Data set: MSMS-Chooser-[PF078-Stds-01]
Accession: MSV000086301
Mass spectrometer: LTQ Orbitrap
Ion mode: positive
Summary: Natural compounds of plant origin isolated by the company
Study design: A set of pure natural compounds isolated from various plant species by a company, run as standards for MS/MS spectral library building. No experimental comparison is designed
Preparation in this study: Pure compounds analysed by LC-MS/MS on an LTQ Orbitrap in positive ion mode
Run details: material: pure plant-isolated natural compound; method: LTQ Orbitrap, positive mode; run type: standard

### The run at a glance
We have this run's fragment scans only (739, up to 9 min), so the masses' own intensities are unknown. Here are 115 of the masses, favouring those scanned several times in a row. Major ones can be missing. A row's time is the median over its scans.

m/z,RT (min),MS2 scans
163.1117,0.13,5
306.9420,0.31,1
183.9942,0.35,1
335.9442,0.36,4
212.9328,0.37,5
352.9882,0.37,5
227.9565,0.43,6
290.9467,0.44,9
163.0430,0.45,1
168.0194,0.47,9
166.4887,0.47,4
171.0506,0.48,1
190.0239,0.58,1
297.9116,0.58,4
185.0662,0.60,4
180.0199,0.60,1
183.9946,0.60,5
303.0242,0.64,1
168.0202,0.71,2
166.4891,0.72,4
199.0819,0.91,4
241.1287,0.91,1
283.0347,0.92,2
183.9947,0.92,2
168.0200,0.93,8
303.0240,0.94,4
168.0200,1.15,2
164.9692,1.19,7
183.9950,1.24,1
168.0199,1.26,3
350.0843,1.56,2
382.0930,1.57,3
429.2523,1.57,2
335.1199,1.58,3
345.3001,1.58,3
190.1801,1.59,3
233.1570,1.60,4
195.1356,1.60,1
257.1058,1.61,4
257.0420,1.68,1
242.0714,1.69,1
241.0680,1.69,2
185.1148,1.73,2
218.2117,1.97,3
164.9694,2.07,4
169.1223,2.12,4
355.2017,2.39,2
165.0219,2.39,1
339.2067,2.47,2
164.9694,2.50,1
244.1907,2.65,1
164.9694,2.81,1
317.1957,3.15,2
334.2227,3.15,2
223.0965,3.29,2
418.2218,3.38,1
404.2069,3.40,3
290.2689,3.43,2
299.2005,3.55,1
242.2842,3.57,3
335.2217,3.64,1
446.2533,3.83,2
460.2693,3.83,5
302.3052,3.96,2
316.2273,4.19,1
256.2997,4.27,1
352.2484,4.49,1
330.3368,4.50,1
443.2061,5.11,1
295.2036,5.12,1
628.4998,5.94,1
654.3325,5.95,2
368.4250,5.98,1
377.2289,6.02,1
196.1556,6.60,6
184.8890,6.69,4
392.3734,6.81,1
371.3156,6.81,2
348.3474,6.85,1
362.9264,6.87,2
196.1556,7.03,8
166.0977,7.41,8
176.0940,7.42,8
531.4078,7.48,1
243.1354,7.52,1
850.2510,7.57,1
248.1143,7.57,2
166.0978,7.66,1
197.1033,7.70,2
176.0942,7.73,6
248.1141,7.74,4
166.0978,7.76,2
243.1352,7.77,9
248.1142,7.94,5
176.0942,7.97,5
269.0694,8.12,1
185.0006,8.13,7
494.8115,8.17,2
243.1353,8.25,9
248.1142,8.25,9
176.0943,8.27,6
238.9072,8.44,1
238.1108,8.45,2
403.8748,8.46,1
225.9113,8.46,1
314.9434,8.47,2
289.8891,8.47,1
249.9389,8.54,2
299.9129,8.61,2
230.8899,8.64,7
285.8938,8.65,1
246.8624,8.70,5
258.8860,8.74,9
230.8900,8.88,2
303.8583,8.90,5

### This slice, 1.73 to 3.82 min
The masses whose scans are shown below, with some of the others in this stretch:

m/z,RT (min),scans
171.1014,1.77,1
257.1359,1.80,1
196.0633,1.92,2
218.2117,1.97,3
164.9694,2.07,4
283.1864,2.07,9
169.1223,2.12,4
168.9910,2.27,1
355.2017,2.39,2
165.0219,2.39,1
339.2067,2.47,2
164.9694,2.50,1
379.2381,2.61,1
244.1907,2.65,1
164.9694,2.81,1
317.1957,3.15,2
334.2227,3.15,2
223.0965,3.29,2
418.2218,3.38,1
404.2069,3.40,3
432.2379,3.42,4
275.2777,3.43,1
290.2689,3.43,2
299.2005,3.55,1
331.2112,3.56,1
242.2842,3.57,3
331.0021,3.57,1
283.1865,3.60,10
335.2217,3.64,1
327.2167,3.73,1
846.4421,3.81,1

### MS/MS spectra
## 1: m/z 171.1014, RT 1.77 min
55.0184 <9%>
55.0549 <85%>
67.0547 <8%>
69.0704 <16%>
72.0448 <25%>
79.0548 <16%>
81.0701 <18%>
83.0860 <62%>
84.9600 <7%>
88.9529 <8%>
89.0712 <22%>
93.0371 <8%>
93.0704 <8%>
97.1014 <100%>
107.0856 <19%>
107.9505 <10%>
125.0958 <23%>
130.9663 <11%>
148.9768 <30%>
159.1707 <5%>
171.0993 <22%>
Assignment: Fragment formulas: 97.1014 C7H13+, 83.0860 C6H11+, 55.0549 C4H7+. The ion is C9H15O3+. (p = 1.00)

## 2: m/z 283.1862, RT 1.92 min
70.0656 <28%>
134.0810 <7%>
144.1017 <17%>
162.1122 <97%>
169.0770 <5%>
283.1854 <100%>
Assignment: Fragments: 162.1122 C7H16NO3+, 144.1017 C7H14NO2+, 134.0810 C5H12NO3+, 70.0656 C4H8N+. [M+H]+ of C11H26N2O6, probably Bis-tris propane, OCC(CO)(CO)NCCCNC(CO)(CO)CO. (p = 0.73).
Ranked candidates for C11H26N2O6 [M+H]+:
  73% Bis-tris propane, OCC(CO)(CO)NCCCNC(CO)(CO)CO
  27% none of these

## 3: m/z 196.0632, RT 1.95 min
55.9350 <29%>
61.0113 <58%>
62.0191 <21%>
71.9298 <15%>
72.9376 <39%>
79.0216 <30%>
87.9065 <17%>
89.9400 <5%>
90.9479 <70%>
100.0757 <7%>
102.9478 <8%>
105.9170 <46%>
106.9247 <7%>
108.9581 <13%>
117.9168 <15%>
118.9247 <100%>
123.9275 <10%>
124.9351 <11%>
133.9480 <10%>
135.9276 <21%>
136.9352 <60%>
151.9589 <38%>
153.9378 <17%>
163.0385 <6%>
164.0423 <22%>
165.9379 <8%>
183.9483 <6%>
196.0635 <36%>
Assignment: Tentative composition C6H14NO4S+. This spectrum alone may not be enough to confirm it. Much of the strong signal is not assigned to this ion.

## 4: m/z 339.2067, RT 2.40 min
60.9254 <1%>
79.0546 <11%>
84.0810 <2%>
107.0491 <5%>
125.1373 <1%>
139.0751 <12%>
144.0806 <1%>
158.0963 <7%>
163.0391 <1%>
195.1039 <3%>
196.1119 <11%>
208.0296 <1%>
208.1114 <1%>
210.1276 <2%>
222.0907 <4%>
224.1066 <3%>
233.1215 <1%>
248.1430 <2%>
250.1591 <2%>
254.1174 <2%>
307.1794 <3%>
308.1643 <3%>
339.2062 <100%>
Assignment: Fragment formulas: 222.0907 C15H12NO+, 196.1119 C14H14N+, 158.0963 C11H12N+, 139.0751 C8H11O2+, 107.0491 C7H7O+, 79.0546 C6H7+. Likely formula C21H26N2O2 ([M+H]+, ion C21H27N2O2+). (p = 0.98).
Ranked candidates for C21H26N2O2 [M+H]+:
  5% Talcarpine, CC1OCC2C(CC3c4c(c5ccccc5n4C)CC2N3C)C1C=O
  5% CC=C1CN(C)C2Cc3c([nH]c4ccccc34)CCC1C2C(=O)OC (in silico)
  90% none of these

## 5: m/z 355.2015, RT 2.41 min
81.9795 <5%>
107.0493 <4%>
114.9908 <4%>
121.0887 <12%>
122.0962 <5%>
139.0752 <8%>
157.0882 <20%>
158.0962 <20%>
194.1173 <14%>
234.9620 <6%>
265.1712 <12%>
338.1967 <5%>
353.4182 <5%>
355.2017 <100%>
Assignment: Assigned product ions: 265.1712 C18H21N2+, 194.1173 C11H16NO2+, 158.0962 C11H12N+. Tentative composition C21H27N2O3+. (p = 0.54)

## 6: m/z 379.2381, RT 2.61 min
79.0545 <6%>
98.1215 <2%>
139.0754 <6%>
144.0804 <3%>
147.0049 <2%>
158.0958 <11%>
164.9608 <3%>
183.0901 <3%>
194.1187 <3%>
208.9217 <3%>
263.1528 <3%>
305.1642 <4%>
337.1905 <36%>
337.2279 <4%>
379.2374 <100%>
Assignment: Assigned product ions: 337.1905 C21H25N2O2+, 158.0958 C11H12N+, 139.0754 C8H11O2+, 79.0545 C6H7+. The ion is C24H31N2O2+. (p = 0.99)

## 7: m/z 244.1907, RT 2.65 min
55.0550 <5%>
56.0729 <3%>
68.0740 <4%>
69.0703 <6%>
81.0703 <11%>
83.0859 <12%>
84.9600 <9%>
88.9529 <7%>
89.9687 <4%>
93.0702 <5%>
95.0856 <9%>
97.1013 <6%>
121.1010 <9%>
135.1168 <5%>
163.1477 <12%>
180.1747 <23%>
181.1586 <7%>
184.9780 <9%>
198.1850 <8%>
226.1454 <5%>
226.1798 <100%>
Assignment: Fragments: 226.1798 C13H24NO2+, 180.1747 C12H22N+. Likely formula C13H25NO3 ([M+H]+, ion C13H26NO3+). (p = 0.94).
Ranked candidates for C13H25NO3 [M+H]+:
  21% 13-amino-13-oxotridecanoic acid, NC(=O)CCCCCCCCCCCC(=O)O (in silico)
  79% none of these

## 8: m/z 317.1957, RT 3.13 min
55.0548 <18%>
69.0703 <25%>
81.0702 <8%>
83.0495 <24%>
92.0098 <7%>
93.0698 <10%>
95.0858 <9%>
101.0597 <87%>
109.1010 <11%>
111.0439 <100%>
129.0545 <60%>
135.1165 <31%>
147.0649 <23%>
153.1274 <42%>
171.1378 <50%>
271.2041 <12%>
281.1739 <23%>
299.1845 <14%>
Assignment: Fragment formulas: 129.0545 C6H9O3+, 111.0439 C6H7O2+, 101.0597 C5H9O2+. The ion is C16H29O6+. (p = 1.00)

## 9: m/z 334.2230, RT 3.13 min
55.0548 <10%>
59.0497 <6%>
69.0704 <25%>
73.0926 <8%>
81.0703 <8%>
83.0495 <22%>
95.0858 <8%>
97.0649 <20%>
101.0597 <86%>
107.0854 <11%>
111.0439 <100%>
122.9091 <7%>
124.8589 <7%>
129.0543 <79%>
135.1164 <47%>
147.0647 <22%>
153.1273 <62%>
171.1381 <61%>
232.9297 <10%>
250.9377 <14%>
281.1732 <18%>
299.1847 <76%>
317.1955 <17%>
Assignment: Assigned product ions: 299.1847 C16H27O5+, 171.1381 C10H19O2+, 153.1273 C10H17O+, 129.0543 C6H9O3+, 111.0439 C6H7O2+, 101.0597 C5H9O2+. Likely formula C16H28O6 ([M+NH4]+, ion C16H32NO6+). (p = 0.97).
Ranked candidates for C16H28O6 [M+NH4]+:
  17% O=C(O)CCCCCCCCCOC(=O)CCCCC(=O)O (in silico)
  83% none of these

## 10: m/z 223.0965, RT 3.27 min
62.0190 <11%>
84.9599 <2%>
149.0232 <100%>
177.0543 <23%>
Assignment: Fragments: 177.0543 C10H9O3+, 149.0232 C8H5O3+. [M+H]+ of C12H14O4: Diethyl phthalate, CCOC(=O)c1ccccc1C(=O)OCC. (p = 0.90).
Ranked candidates for C12H14O4 [M+H]+:
  90% Diethyl phthalate, CCOC(=O)c1ccccc1C(=O)OCC
  5% 3,3-diethoxy-2-benzofuran-1-one, CCOC1(OCC)OC(=O)c2ccccc21
  5% none of these

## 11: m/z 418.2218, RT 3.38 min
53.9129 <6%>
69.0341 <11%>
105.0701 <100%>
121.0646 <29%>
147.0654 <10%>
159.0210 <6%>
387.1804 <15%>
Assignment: Neutral losses: CH5N to 387.1804. Formula candidates: C23H32NO6+, score 0.58. Under C23H32NO6+: peaks explained: 121.0646 C8H9O+, 105.0701 C8H9+. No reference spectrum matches.

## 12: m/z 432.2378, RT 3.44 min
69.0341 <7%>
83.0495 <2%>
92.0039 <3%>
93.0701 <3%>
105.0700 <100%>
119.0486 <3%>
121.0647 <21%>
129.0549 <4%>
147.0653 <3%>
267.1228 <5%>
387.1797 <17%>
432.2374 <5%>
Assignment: Neutral losses: C2H7N to 387.1797. Assigned product ions: 121.0647 C8H9O+, 105.0700 C8H9+. Tentative composition C24H34NO6+. (p = 0.85)

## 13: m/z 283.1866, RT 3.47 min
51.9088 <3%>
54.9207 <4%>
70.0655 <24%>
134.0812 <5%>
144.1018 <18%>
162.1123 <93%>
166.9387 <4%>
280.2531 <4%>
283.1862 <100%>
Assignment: Peaks explained: 162.1123 C7H16NO3+, 144.1018 C7H14NO2+, 70.0655 C4H8N+. [M+H]+ of C11H26N2O6, probably Bis-tris propane, OCC(CO)(CO)NCCCNC(CO)(CO)CO. (p = 0.72). Class: Organonitrogen compounds.
Ranked candidates for C11H26N2O6 [M+H]+:
  72% Bis-tris propane, OCC(CO)(CO)NCCCNC(CO)(CO)CO
  28% none of these

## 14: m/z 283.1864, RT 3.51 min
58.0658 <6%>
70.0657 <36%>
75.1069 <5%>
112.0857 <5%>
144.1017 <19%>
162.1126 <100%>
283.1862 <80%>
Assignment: Fragment formulas: 162.1126 C7H16NO3+, 144.1017 C7H14NO2+, 70.0657 C4H8N+, 58.0658 C3H8N+. [M+H]+ of C11H26N2O6, probably Bis-tris propane, OCC(CO)(CO)NCCCNC(CO)(CO)CO. (p = 0.73). Class: Organonitrogen compounds.
Ranked candidates for C11H26N2O6 [M+H]+:
  73% Bis-tris propane, OCC(CO)(CO)NCCCNC(CO)(CO)CO
  27% none of these

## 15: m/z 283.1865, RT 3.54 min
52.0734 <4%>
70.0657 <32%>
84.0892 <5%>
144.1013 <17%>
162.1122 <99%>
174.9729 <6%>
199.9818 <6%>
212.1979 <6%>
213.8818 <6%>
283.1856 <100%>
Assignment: Assigned product ions: 162.1122 C7H16NO3+, 144.1013 C7H14NO2+, 70.0657 C4H8N+. [M+H]+ of C11H26N2O6, probably Bis-tris propane, OCC(CO)(CO)NCCCNC(CO)(CO)CO. (p = 0.72). Class: Organonitrogen compounds.
Ranked candidates for C11H26N2O6 [M+H]+:
  72% Bis-tris propane, OCC(CO)(CO)NCCCNC(CO)(CO)CO
  28% none of these

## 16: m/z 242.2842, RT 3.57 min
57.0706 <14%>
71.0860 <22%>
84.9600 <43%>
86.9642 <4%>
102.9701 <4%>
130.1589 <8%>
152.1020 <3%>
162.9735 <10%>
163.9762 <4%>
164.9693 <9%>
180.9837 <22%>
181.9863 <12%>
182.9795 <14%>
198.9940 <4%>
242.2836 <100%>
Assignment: Fragments: 130.1589 C8H20N+, 71.0860 C5H11+, 57.0706 C4H9+. The ion is C16H36N+.

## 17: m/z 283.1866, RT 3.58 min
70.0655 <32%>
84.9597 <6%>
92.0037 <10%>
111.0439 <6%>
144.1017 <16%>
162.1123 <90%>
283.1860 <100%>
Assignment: Fragments: 162.1123 C7H16NO3+, 144.1017 C7H14NO2+, 111.0439 C6H7O2+, 70.0655 C4H8N+. [M+H]+ of C11H26N2O6, probably Bis-tris propane, OCC(CO)(CO)NCCCNC(CO)(CO)CO. (p = 0.72). Class: Organonitrogen compounds.
Ranked candidates for C11H26N2O6 [M+H]+:
  72% Bis-tris propane, OCC(CO)(CO)NCCCNC(CO)(CO)CO
  28% none of these

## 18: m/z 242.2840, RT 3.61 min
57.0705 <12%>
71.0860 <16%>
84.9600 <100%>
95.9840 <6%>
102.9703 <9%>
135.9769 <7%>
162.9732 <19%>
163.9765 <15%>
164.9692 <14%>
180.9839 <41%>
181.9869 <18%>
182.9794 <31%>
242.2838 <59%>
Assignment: Fragment formulas: 71.0860 C5H11+, 57.0705 C4H9+. The ion is C16H36N+. Much of the strong signal is not assigned to this ion.

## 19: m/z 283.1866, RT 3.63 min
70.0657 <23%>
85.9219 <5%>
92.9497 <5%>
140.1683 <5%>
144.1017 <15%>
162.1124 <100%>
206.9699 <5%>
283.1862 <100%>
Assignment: Assigned product ions: 162.1124 C7H16NO3+, 70.0657 C4H8N+. [M+H]+ of C11H26N2O6, probably Bis-tris propane, OCC(CO)(CO)NCCCNC(CO)(CO)CO. (p = 0.72). Class: Organonitrogen compounds.
Ranked candidates for C11H26N2O6 [M+H]+:
  72% Bis-tris propane, OCC(CO)(CO)NCCCNC(CO)(CO)CO
  28% none of these

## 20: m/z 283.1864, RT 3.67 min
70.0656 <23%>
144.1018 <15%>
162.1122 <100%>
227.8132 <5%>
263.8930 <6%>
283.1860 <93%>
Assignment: Fragments: 162.1122 C7H16NO3+, 144.1018 C7H14NO2+, 70.0656 C4H8N+. [M+H]+ of C11H26N2O6, probably Bis-tris propane, OCC(CO)(CO)NCCCNC(CO)(CO)CO. (p = 0.73).
Ranked candidates for C11H26N2O6 [M+H]+:
  73% Bis-tris propane, OCC(CO)(CO)NCCCNC(CO)(CO)CO
  27% none of these

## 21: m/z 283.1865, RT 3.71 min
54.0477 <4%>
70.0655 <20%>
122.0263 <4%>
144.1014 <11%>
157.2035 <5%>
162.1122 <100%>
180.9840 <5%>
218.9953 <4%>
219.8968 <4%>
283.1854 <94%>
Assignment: [M+H]+ of C11H26N2O6, probably Bis-tris propane, OCC(CO)(CO)NCCCNC(CO)(CO)CO. (p = 0.72).
Ranked candidates for C11H26N2O6 [M+H]+:
  72% Bis-tris propane, OCC(CO)(CO)NCCCNC(CO)(CO)CO
  28% none of these

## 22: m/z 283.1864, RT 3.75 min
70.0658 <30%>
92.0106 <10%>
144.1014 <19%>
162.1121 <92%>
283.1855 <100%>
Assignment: Fragment formulas: 162.1121 C7H16NO3+, 144.1014 C7H14NO2+, 70.0658 C4H8N+. [M+H]+ of C11H26N2O6, probably Bis-tris propane, OCC(CO)(CO)NCCCNC(CO)(CO)CO. (p = 0.73). Class: Organonitrogen compounds.
Ranked candidates for C11H26N2O6 [M+H]+:
  73% Bis-tris propane, OCC(CO)(CO)NCCCNC(CO)(CO)CO
  27% none of these

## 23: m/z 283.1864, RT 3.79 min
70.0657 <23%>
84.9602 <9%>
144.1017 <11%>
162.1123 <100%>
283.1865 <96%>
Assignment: Peaks explained: 162.1123 C7H16NO3+, 70.0657 C4H8N+. [M+H]+ of C11H26N2O6; a weak lead is Bis-tris propane, OCC(CO)(CO)NCCCNC(CO)(CO)CO or something close to it. (p = 0.52).
Ranked candidates for C11H26N2O6 [M+H]+:
  29% Bis-tris propane, OCC(CO)(CO)NCCCNC(CO)(CO)CO
  9% OCC(CO)N(CO)CCCN(CO)C(CO)CO
  62% none of these

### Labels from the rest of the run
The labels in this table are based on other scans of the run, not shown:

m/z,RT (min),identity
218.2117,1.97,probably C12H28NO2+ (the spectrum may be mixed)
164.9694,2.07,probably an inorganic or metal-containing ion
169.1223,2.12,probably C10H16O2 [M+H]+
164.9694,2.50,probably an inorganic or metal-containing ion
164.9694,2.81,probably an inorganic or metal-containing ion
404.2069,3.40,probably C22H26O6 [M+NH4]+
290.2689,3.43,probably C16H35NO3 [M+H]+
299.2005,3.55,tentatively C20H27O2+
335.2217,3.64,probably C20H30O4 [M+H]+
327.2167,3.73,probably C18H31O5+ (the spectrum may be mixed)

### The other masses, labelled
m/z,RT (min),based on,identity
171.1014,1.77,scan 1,C9H15O3+
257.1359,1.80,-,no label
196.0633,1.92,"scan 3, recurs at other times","tentatively C6H14NO4S+ (the spectrum may be mixed) (perhaps background, or a peak's tail)"
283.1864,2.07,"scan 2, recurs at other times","likely Bis-tris propane, C11H26N2O6 [M+H]+, usually a lab contaminant (perhaps background, or a peak's tail)"
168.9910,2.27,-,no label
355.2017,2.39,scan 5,tentatively C21H27N2O3+
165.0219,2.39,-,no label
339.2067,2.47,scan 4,probably C21H26N2O2 [M+H]+
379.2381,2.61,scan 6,C24H31N2O2+
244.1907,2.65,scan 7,probably C13H25NO3 [M+H]+
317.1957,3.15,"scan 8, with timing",probably [M+H]+ of the molecule that gives 334.2227 (C16H28O6)
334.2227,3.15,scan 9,probably C16H28O6 [M+NH4]+
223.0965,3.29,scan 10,"Diethyl phthalate, C12H14O4 [M+H]+, usually a lab contaminant"
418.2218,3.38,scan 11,no label
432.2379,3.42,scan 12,tentatively C24H34NO6+
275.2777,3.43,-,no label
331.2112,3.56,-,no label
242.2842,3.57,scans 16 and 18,probably C16H36N+
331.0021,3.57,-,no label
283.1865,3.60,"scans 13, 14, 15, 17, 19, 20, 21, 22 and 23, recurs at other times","likely Bis-tris propane, C11H26N2O6 [M+H]+, usually a lab contaminant (perhaps background, or a peak's tail)"
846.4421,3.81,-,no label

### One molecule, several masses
- At 3.15 min, 2 masses probably come from one molecule, C16H28O6: 334.2227 [M+NH4]+ and 317.1957 [M+H]+.